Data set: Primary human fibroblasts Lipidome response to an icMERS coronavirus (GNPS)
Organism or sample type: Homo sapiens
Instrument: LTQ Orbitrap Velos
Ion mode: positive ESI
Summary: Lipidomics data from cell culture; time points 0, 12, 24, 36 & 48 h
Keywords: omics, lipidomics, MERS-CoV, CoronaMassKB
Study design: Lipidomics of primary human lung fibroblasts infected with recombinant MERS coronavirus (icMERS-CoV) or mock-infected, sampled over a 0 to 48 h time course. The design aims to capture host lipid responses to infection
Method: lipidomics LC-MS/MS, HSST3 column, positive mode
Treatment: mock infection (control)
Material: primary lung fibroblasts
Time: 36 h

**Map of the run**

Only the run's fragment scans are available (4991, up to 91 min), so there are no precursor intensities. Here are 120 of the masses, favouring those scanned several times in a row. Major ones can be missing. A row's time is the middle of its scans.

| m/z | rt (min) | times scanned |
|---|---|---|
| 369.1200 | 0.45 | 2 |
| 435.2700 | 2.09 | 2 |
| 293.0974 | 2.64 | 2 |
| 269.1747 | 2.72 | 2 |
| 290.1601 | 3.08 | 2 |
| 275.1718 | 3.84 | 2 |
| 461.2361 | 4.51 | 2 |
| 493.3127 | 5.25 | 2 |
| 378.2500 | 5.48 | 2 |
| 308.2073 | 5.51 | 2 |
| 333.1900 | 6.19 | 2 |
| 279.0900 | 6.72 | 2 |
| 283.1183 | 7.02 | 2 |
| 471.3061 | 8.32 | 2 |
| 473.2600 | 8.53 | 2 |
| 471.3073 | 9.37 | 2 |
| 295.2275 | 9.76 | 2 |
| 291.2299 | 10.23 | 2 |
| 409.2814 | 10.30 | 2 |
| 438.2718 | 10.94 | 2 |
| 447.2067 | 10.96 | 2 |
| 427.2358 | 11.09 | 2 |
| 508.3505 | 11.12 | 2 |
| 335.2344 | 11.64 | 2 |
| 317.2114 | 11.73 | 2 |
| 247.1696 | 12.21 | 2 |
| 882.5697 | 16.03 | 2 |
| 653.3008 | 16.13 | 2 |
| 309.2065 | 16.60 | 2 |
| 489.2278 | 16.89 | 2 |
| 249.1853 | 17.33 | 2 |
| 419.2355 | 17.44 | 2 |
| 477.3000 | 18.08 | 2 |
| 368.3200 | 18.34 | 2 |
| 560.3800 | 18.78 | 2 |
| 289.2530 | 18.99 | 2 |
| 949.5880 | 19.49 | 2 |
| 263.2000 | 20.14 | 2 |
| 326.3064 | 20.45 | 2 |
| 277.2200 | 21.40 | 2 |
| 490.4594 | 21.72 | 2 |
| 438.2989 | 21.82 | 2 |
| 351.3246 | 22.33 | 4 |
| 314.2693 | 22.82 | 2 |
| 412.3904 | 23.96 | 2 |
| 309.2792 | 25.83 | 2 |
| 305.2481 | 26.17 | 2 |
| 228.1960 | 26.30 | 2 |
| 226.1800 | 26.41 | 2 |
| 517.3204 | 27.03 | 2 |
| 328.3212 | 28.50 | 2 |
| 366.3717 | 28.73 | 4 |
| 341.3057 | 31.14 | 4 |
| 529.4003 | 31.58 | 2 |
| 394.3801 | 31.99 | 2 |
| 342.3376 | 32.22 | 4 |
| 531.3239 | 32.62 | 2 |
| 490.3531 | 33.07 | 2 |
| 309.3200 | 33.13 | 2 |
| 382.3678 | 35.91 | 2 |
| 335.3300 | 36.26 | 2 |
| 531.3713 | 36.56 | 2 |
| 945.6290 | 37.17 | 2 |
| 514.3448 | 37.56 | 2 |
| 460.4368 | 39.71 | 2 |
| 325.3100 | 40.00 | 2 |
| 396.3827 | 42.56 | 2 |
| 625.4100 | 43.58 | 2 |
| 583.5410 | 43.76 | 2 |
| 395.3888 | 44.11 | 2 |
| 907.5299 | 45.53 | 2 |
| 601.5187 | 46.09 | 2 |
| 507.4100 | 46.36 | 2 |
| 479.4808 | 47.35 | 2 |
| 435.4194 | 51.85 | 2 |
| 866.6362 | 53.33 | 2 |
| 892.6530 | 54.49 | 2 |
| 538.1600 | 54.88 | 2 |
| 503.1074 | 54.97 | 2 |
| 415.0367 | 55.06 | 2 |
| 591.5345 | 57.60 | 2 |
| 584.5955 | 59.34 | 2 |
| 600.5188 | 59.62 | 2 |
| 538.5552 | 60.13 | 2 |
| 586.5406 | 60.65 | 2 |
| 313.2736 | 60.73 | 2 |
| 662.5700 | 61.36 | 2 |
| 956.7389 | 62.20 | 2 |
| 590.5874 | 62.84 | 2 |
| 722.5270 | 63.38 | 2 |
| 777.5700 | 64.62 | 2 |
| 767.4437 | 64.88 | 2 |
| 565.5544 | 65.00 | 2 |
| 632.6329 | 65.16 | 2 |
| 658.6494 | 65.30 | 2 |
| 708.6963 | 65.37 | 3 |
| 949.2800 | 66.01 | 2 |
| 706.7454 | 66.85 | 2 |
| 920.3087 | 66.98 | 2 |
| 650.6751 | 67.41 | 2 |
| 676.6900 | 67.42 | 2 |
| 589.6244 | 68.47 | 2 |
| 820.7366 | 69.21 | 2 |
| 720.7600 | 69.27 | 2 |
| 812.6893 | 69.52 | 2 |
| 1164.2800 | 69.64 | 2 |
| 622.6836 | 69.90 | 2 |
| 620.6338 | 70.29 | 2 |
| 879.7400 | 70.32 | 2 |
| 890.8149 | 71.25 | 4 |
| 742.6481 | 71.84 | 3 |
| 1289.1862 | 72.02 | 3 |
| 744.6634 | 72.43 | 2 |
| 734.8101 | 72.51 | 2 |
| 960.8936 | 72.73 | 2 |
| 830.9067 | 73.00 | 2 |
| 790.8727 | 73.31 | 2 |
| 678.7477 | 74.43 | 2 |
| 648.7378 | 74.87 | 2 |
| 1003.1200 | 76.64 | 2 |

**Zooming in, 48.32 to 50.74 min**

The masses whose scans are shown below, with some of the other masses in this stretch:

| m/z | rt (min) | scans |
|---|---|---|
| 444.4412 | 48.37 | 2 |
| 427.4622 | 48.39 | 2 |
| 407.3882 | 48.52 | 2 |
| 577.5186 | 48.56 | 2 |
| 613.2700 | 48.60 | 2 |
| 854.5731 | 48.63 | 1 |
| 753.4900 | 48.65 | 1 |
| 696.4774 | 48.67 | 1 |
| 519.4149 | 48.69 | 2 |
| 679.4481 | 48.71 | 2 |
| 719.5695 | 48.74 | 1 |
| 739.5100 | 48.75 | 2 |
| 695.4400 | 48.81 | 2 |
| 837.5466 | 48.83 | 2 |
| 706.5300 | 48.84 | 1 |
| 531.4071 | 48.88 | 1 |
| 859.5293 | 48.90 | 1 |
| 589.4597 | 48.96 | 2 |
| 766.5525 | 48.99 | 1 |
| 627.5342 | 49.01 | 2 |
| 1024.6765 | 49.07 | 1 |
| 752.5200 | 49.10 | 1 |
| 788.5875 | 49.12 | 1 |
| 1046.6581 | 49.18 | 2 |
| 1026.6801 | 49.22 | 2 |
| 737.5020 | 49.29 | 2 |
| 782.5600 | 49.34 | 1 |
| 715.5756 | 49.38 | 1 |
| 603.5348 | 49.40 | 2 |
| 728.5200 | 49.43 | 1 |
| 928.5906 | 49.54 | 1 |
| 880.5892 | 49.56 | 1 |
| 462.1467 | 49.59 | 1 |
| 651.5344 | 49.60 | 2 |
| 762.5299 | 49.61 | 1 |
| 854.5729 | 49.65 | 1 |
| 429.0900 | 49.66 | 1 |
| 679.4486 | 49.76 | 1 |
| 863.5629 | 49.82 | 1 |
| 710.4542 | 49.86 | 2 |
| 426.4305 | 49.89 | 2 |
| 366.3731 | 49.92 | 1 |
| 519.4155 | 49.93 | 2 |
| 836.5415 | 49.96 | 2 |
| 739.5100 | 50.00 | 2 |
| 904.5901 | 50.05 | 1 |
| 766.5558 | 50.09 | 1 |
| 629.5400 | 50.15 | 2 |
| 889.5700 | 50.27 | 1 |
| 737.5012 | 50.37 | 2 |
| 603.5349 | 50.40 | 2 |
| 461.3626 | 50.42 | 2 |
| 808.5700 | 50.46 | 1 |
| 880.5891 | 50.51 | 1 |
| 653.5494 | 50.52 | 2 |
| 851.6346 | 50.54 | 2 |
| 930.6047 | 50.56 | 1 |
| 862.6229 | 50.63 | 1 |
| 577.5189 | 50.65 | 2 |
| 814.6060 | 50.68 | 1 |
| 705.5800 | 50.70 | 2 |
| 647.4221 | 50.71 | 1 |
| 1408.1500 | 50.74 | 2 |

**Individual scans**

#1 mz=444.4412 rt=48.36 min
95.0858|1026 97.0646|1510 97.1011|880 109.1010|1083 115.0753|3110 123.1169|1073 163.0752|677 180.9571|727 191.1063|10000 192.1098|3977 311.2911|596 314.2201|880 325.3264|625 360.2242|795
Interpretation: Tentative composition C27H58NO3+. A better scan would help confirm this.

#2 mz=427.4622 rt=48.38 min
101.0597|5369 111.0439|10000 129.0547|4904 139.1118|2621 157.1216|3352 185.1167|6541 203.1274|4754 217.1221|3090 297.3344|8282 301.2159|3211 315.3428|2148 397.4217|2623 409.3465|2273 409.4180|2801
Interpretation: No confident formula. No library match.

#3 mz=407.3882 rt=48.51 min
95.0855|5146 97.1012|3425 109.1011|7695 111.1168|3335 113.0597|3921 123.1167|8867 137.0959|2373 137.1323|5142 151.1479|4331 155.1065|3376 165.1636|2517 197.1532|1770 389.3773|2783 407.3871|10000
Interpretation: Ion formula C27H51O2+; adduct and structure open. (p = 0.94).
Peak assignments:
  407.3871 = C27H51O2+ precursor
  389.3773 = C27H49O+ (H2O lost)
  197.1532 = C12H21O2+
  165.1636 = C12H21+
  155.1065 = C9H15O2+
  151.1479 = C11H19+
  137.1323 = C10H17+
  137.0959 = C9H13O+
  123.1167 = C9H15+
  113.0597 = C6H9O2+
  111.1168 = C8H15+
  109.1011 = C8H13+
  97.1012 = C7H13+
  95.0855 = C7H11+

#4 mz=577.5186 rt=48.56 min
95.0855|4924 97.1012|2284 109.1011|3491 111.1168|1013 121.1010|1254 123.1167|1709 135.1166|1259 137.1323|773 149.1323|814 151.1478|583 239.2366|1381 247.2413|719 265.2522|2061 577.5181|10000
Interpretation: Ion formula C37H69O4+; adduct and structure open. (p = 1.00). Likely class: Glycerolipids.
Peak assignments:
  577.5181 = C37H69O4+ precursor
  265.2522 = C18H33O+
  247.2413 = C18H31+
  239.2366 = C16H31O+
  151.1478 = C11H19+
  149.1323 = C11H17+
  137.1323 = C10H17+
  135.1166 = C10H15+
  123.1167 = C9H15+
  121.1010 = C9H13+
  111.1168 = C8H15+
  109.1011 = C8H13+
  97.1012 = C7H13+
  95.0855 = C7H11+

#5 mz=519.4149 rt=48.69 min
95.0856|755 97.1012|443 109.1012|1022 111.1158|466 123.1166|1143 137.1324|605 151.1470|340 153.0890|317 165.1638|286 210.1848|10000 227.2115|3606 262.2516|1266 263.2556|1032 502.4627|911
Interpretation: By mass alone: 137.1324 C10H17+, 123.1166 C9H15+, 109.1012 C8H13+, 95.0856 C7H11+. Ranked ion formulas (unconfirmed): C31H55N2O4+, score 0.50. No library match.

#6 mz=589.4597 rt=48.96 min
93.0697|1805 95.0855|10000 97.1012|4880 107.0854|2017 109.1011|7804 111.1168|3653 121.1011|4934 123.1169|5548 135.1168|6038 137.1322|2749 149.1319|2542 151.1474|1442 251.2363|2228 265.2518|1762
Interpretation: By mass alone: 149.1319 C11H17+, 137.1322 C10H17+, 135.1168 C10H15+, 123.1169 C9H15+, 121.1011 C9H13+, 111.1168 C8H15+, 109.1011 C8H13+, 107.0854 C8H11+, 97.1012 C7H13+, 95.0855 C7H11+, 93.0697 C7H9+. Ranked ion formulas (unconfirmed): C33H66O6P+, score 0.45; C40H61O3+, score 0.29; C35H61N2O5+, score 0.08. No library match.

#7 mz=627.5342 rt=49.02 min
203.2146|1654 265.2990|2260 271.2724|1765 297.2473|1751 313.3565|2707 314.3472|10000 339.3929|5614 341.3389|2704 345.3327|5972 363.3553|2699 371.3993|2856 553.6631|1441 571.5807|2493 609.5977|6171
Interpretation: Tentative composition C41H71O4+. A better scan would help confirm this.

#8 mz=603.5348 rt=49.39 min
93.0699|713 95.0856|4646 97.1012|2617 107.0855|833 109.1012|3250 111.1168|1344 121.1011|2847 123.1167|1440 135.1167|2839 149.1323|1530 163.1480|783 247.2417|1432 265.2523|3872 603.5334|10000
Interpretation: Ion C39H71O4+, likely [M+H-H2O]+ of C39H72O5; structure open. (p = 0.96).
Peak assignments:
  603.5334 = C39H71O4+ precursor
  265.2523 = C18H33O+
  247.2417 = C18H31+
  163.1480 = C12H19+
  149.1323 = C11H17+
  135.1167 = C10H15+
  123.1167 = C9H15+
  121.1011 = C9H13+
  111.1168 = C8H15+
  109.1012 = C8H13+
  107.0855 = C8H11+
  97.1012 = C7H13+
  95.0856 = C7H11+
  93.0699 = C7H9+

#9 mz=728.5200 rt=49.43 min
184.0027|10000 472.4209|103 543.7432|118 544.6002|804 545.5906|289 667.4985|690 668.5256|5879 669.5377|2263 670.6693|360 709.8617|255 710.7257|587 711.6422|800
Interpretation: A weak lead: PC 32:3, C40H74NO8P, [M+H]+. (p = 0.50)

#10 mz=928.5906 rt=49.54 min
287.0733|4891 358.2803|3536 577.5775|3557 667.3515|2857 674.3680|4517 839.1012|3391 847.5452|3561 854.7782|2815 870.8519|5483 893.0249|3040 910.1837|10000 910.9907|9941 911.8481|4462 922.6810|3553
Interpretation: Tentative composition C49H87NO13P+. Some main peaks are unassigned, so the spectrum may be mixed.

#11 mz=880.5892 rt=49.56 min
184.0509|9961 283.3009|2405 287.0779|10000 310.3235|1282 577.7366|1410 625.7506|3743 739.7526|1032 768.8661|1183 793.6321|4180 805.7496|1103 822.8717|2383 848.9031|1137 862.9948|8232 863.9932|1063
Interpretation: Tentative composition C45H87NO13P+. Another ion of the same compound would help confirm this.

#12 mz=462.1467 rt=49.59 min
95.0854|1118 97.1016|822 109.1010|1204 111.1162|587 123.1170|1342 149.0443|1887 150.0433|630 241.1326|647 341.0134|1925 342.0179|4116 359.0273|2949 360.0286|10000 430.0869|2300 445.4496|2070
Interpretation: By mass alone: 123.1170 C9H15+, 111.1162 C8H15+, 109.1010 C8H13+, 97.1016 C7H13+, 95.0854 C7H11+. No confident formula. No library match.

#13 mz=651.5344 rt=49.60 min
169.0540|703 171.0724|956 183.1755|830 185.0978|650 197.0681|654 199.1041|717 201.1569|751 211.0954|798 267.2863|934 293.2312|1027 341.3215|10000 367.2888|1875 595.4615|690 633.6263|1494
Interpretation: Ion C43H71O4+, likely [M+H-H2O]+ of C43H72O5; structure open. (p = 0.88). Likely class: Glycerolipids. A better scan would help confirm this.
Peak assignments:
  341.3215 = C25H41+
  211.0954 = C11H15O4+
  183.1755 = C12H23O+

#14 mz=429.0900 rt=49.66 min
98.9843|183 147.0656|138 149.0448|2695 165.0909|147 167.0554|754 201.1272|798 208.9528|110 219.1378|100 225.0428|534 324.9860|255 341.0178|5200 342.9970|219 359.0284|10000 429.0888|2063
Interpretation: Likely siloxane background ion. (p = 0.95)

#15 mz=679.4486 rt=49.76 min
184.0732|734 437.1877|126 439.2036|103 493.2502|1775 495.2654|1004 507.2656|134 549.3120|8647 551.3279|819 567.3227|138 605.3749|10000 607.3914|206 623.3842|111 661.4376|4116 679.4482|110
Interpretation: Neutral losses: H2O to 661.4376. Ranked ion formulas (unconfirmed): C42H64O5P+, score 0.29. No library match.

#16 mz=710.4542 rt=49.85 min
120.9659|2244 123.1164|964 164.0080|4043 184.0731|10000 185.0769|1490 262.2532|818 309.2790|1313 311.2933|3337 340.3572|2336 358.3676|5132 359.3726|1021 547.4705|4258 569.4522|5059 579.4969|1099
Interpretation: By mass alone: 123.1164 C9H15+. No confident formula. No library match.

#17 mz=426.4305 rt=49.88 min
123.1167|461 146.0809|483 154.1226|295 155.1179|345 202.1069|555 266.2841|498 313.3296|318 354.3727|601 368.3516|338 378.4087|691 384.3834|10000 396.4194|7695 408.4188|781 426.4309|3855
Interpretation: Ion formula C27H56NO2+; adduct and structure open. (p = 0.97).
Peak assignments:
  426.4309 = C27H56NO2+ precursor
  408.4188 = C27H54NO+ (H2O lost)
  396.4194 = C26H54NO+ (CH2O lost)
  384.3834 = C24H50NO2+ (C3H6 lost)
  378.4087 = C26H52N+ (CH4O2 lost)
  354.3727 = C23H48NO+ (C4H8O lost)
  266.2841 = C18H36N+ (C9H20O2 lost)
  123.1167 = C9H15+

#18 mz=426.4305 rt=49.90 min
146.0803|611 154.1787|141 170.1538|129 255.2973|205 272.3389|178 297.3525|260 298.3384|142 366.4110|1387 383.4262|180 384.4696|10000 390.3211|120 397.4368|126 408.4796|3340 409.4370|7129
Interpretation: Ion formula C27H56NO2+; adduct and structure open. A better scan would help confirm this. Some main peaks are unassigned, so the spectrum may be mixed.

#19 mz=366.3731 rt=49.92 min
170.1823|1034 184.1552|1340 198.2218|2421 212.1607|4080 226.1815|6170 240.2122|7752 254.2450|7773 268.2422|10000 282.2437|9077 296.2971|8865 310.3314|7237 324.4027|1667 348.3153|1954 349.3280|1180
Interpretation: Tentative composition C24H48NO+. Some main peaks are unassigned, so the spectrum may be mixed.

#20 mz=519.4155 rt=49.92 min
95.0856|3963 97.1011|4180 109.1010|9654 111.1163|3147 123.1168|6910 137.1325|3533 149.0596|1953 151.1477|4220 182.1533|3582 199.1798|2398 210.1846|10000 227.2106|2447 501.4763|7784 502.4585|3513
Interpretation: Tentative composition C31H55N2O4+. (p = 0.57).
Peak assignments:
  227.2106 = C13H27N2O+
  210.1846 = C13H24NO+
  199.1798 = C11H23N2O+
  182.1533 = C11H20NO+
  151.1477 = C11H19+
  149.0596 = C9H9O2+
  137.1325 = C10H17+
  123.1168 = C9H15+
  111.1163 = C8H15+
  109.1010 = C8H13+
  97.1011 = C7H13+
  95.0856 = C7H11+

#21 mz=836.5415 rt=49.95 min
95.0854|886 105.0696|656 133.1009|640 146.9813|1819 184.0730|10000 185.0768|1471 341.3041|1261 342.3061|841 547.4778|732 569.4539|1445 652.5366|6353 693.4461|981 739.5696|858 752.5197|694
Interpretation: Ion C46H79NO10P+, likely [M+H]+ of C46H78NO10P; structure open. (p = 0.98). Likely class: Glycerophospholipids.
Peak assignments:
  752.5197 = C42H75NO8P+ (C4H4O2 lost)
  693.4461 = C39H66O8P+ (C7H13NO2 lost)
  341.3041 = C21H41O3+
  184.0730 = C5H15NO4P+
  133.1009 = C10H13+
  105.0696 = C8H9+
  95.0854 = C7H11+

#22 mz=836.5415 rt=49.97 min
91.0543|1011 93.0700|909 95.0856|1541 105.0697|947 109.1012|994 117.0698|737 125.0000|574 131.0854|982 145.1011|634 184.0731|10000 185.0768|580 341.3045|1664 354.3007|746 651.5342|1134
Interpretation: [M+H]+ of PS 40:6, C46H78NO10P. (p = 0.96).
Peak assignments:
  354.3007 = C21H40NO3+
  341.3045 = C21H41O3+
  184.0731 = C5H15NO4P+
  145.1011 = C11H13+
  131.0854 = C10H11+
  125.0000 = C2H6O4P+
  117.0698 = C9H9+
  109.1012 = C8H13+
  105.0697 = C8H9+
  95.0856 = C7H11+
  93.0700 = C7H9+
  91.0543 = C7H7+

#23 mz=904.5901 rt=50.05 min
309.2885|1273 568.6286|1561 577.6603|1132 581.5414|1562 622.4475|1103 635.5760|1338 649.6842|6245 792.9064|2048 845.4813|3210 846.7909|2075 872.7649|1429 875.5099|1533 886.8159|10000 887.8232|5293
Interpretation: Tentative composition C47H87NO13P+. Some main peaks are unassigned, so the spectrum may be mixed.

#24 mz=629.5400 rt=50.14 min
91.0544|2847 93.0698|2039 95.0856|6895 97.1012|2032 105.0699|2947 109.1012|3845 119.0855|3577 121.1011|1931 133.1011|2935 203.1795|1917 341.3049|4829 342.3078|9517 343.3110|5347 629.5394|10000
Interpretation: By mass alone: 133.1011 C10H13+, 121.1011 C9H13+, 119.0855 C9H11+, 109.1012 C8H13+, 105.0699 C8H9+, 97.1012 C7H13+, 95.0856 C7H11+, 93.0698 C7H9+, 91.0544 C7H7+. Often a marker: 91.0544 (benzyl or tropylium); isomers are possible. No confident formula. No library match.

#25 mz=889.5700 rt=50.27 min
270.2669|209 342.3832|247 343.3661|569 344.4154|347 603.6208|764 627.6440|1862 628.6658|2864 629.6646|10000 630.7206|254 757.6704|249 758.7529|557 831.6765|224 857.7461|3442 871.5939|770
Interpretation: Tentative composition C47H84O13P+. The selected precursor is its M+2 isotope peak.

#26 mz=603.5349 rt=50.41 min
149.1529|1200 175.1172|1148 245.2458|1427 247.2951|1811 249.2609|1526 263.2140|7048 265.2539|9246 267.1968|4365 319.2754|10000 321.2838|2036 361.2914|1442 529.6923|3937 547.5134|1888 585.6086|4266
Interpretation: Tentative composition C39H71O4+.

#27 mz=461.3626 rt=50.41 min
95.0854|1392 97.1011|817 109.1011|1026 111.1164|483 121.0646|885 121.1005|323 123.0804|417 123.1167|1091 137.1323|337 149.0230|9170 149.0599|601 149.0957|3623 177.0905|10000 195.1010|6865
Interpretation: Ion formula C29H49O4+; adduct and structure open. (p = 0.95).
Peak assignments:
  195.1010 = C11H15O3+
  177.0905 = C11H13O2+
  149.0957 = C10H13O+
  149.0599 = C9H9O2+
  149.0230 = C8H5O3+
  123.1167 = C9H15+
  123.0804 = C8H11O+
  121.0646 = C8H9O+
  111.1164 = C8H15+
  109.1011 = C8H13+
  97.1011 = C7H13+
  95.0854 = C7H11+

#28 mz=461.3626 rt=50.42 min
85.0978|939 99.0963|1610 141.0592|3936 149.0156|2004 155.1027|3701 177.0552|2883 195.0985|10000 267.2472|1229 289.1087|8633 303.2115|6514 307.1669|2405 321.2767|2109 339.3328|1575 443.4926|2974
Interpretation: Ion formula C29H49O4+; adduct and structure open. A better scan would help confirm this. Some main peaks are unassigned, so the spectrum may be mixed.

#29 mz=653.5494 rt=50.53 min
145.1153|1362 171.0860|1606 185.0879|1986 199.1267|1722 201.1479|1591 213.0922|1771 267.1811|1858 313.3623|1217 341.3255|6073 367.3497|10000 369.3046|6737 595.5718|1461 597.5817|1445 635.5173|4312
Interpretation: Ion formula C43H73O4+; adduct and structure open. A better scan would help confirm this.

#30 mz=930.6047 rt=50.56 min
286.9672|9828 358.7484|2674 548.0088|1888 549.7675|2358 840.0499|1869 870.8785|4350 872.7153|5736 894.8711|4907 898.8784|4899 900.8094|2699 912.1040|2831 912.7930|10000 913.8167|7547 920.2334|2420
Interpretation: Tentative composition C49H89NO13P+. Another ion of the same compound would help confirm this. Some main peaks are unassigned, so the spectrum may be mixed.

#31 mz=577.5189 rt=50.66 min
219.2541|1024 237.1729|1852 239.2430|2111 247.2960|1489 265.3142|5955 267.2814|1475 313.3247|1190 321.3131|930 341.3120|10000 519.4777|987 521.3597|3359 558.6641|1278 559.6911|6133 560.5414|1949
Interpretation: Tentative composition C37H69O4+.

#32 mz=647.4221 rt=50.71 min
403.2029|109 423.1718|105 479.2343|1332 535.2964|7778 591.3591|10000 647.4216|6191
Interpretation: Neutral losses: C4H8 to 591.3591. Ranked ion formulas (unconfirmed): C30H63O14+, score 0.30. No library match.

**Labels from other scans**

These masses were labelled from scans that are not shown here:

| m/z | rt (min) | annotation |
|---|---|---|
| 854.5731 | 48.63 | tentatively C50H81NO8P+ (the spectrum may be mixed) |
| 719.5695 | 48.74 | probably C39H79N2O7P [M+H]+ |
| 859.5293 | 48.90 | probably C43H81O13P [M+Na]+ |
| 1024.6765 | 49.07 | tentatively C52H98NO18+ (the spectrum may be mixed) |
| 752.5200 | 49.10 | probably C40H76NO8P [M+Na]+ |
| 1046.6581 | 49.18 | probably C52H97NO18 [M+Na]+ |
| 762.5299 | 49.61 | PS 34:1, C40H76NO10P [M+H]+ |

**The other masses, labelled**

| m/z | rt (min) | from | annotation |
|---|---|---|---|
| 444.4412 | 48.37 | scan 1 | tentatively C27H58NO3+ |
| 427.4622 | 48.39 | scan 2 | not assigned |
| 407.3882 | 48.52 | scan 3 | C27H51O2+ |
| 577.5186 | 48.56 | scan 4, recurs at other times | C37H69O4+ (perhaps background, or a peak's tail) |
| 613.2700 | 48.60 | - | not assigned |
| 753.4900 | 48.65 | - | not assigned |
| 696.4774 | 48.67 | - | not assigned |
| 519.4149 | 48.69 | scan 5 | not assigned |
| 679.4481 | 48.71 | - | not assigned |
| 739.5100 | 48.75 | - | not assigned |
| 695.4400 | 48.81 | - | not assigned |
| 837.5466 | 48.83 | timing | probably [M+H]+ of the molecule that gives 859.5293 (C43H81O13P) |
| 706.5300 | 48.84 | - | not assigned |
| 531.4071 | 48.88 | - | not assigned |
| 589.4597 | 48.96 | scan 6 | not assigned |
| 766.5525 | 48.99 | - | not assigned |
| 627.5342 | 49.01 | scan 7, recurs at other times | tentatively C41H71O4+ (perhaps background, or a peak's tail) |
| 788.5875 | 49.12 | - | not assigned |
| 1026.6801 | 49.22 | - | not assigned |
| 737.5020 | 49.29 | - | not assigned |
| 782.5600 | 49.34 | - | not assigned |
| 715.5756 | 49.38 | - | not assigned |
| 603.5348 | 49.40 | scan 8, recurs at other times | probably C39H72O5 [M+H-H2O]+ (perhaps background, or a peak's tail) |
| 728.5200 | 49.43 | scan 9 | tentatively PC 32:3, C40H74NO8P [M+H]+ |
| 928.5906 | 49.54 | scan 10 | tentatively C49H87NO13P+ (the spectrum may be mixed) |
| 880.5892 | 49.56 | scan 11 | tentatively C45H87NO13P+ |
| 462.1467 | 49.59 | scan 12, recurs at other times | not assigned (perhaps background, or a peak's tail) |
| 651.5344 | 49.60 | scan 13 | probably C43H72O5 [M+H-H2O]+ |
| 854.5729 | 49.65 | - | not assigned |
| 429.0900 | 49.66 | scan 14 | probably a siloxane background ion |
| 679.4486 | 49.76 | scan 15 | not assigned |
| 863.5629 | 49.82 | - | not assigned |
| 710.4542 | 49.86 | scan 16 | not assigned |
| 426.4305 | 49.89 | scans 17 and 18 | C27H56NO2+ |
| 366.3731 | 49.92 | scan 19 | tentatively C24H48NO+ (the spectrum may be mixed) |
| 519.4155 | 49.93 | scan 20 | tentatively C31H55N2O4+ |
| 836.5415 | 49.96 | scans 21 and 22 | PS 40:6, C46H78NO10P [M+H]+ |
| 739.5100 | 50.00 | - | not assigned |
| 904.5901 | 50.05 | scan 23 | tentatively C47H87NO13P+ (the spectrum may be mixed) |
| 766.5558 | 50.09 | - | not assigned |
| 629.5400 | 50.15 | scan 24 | not assigned |
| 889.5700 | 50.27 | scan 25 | perhaps an isotope peak of C47H84O13P+ |
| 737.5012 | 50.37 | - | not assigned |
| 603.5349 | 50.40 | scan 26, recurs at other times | tentatively C39H71O4+ (perhaps background, or a peak's tail) |
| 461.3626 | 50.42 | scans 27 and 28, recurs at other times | C29H49O4+ (perhaps background, or a peak's tail) |
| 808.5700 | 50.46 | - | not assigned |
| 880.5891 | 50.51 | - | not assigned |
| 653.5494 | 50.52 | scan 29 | probably C43H73O4+ |
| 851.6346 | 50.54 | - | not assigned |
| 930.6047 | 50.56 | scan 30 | tentatively C49H89NO13P+ (the spectrum may be mixed) |
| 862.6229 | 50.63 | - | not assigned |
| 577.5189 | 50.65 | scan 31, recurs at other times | tentatively C37H69O4+ (perhaps background, or a peak's tail) |
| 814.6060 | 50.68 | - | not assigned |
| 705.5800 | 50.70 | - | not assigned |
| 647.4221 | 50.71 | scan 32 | not assigned |
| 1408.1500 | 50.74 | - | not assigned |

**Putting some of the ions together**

- At 48.90 min, 2 masses probably come from one molecule, C43H81O13P: 859.5293 [M+Na]+ and 837.5466 [M+H]+.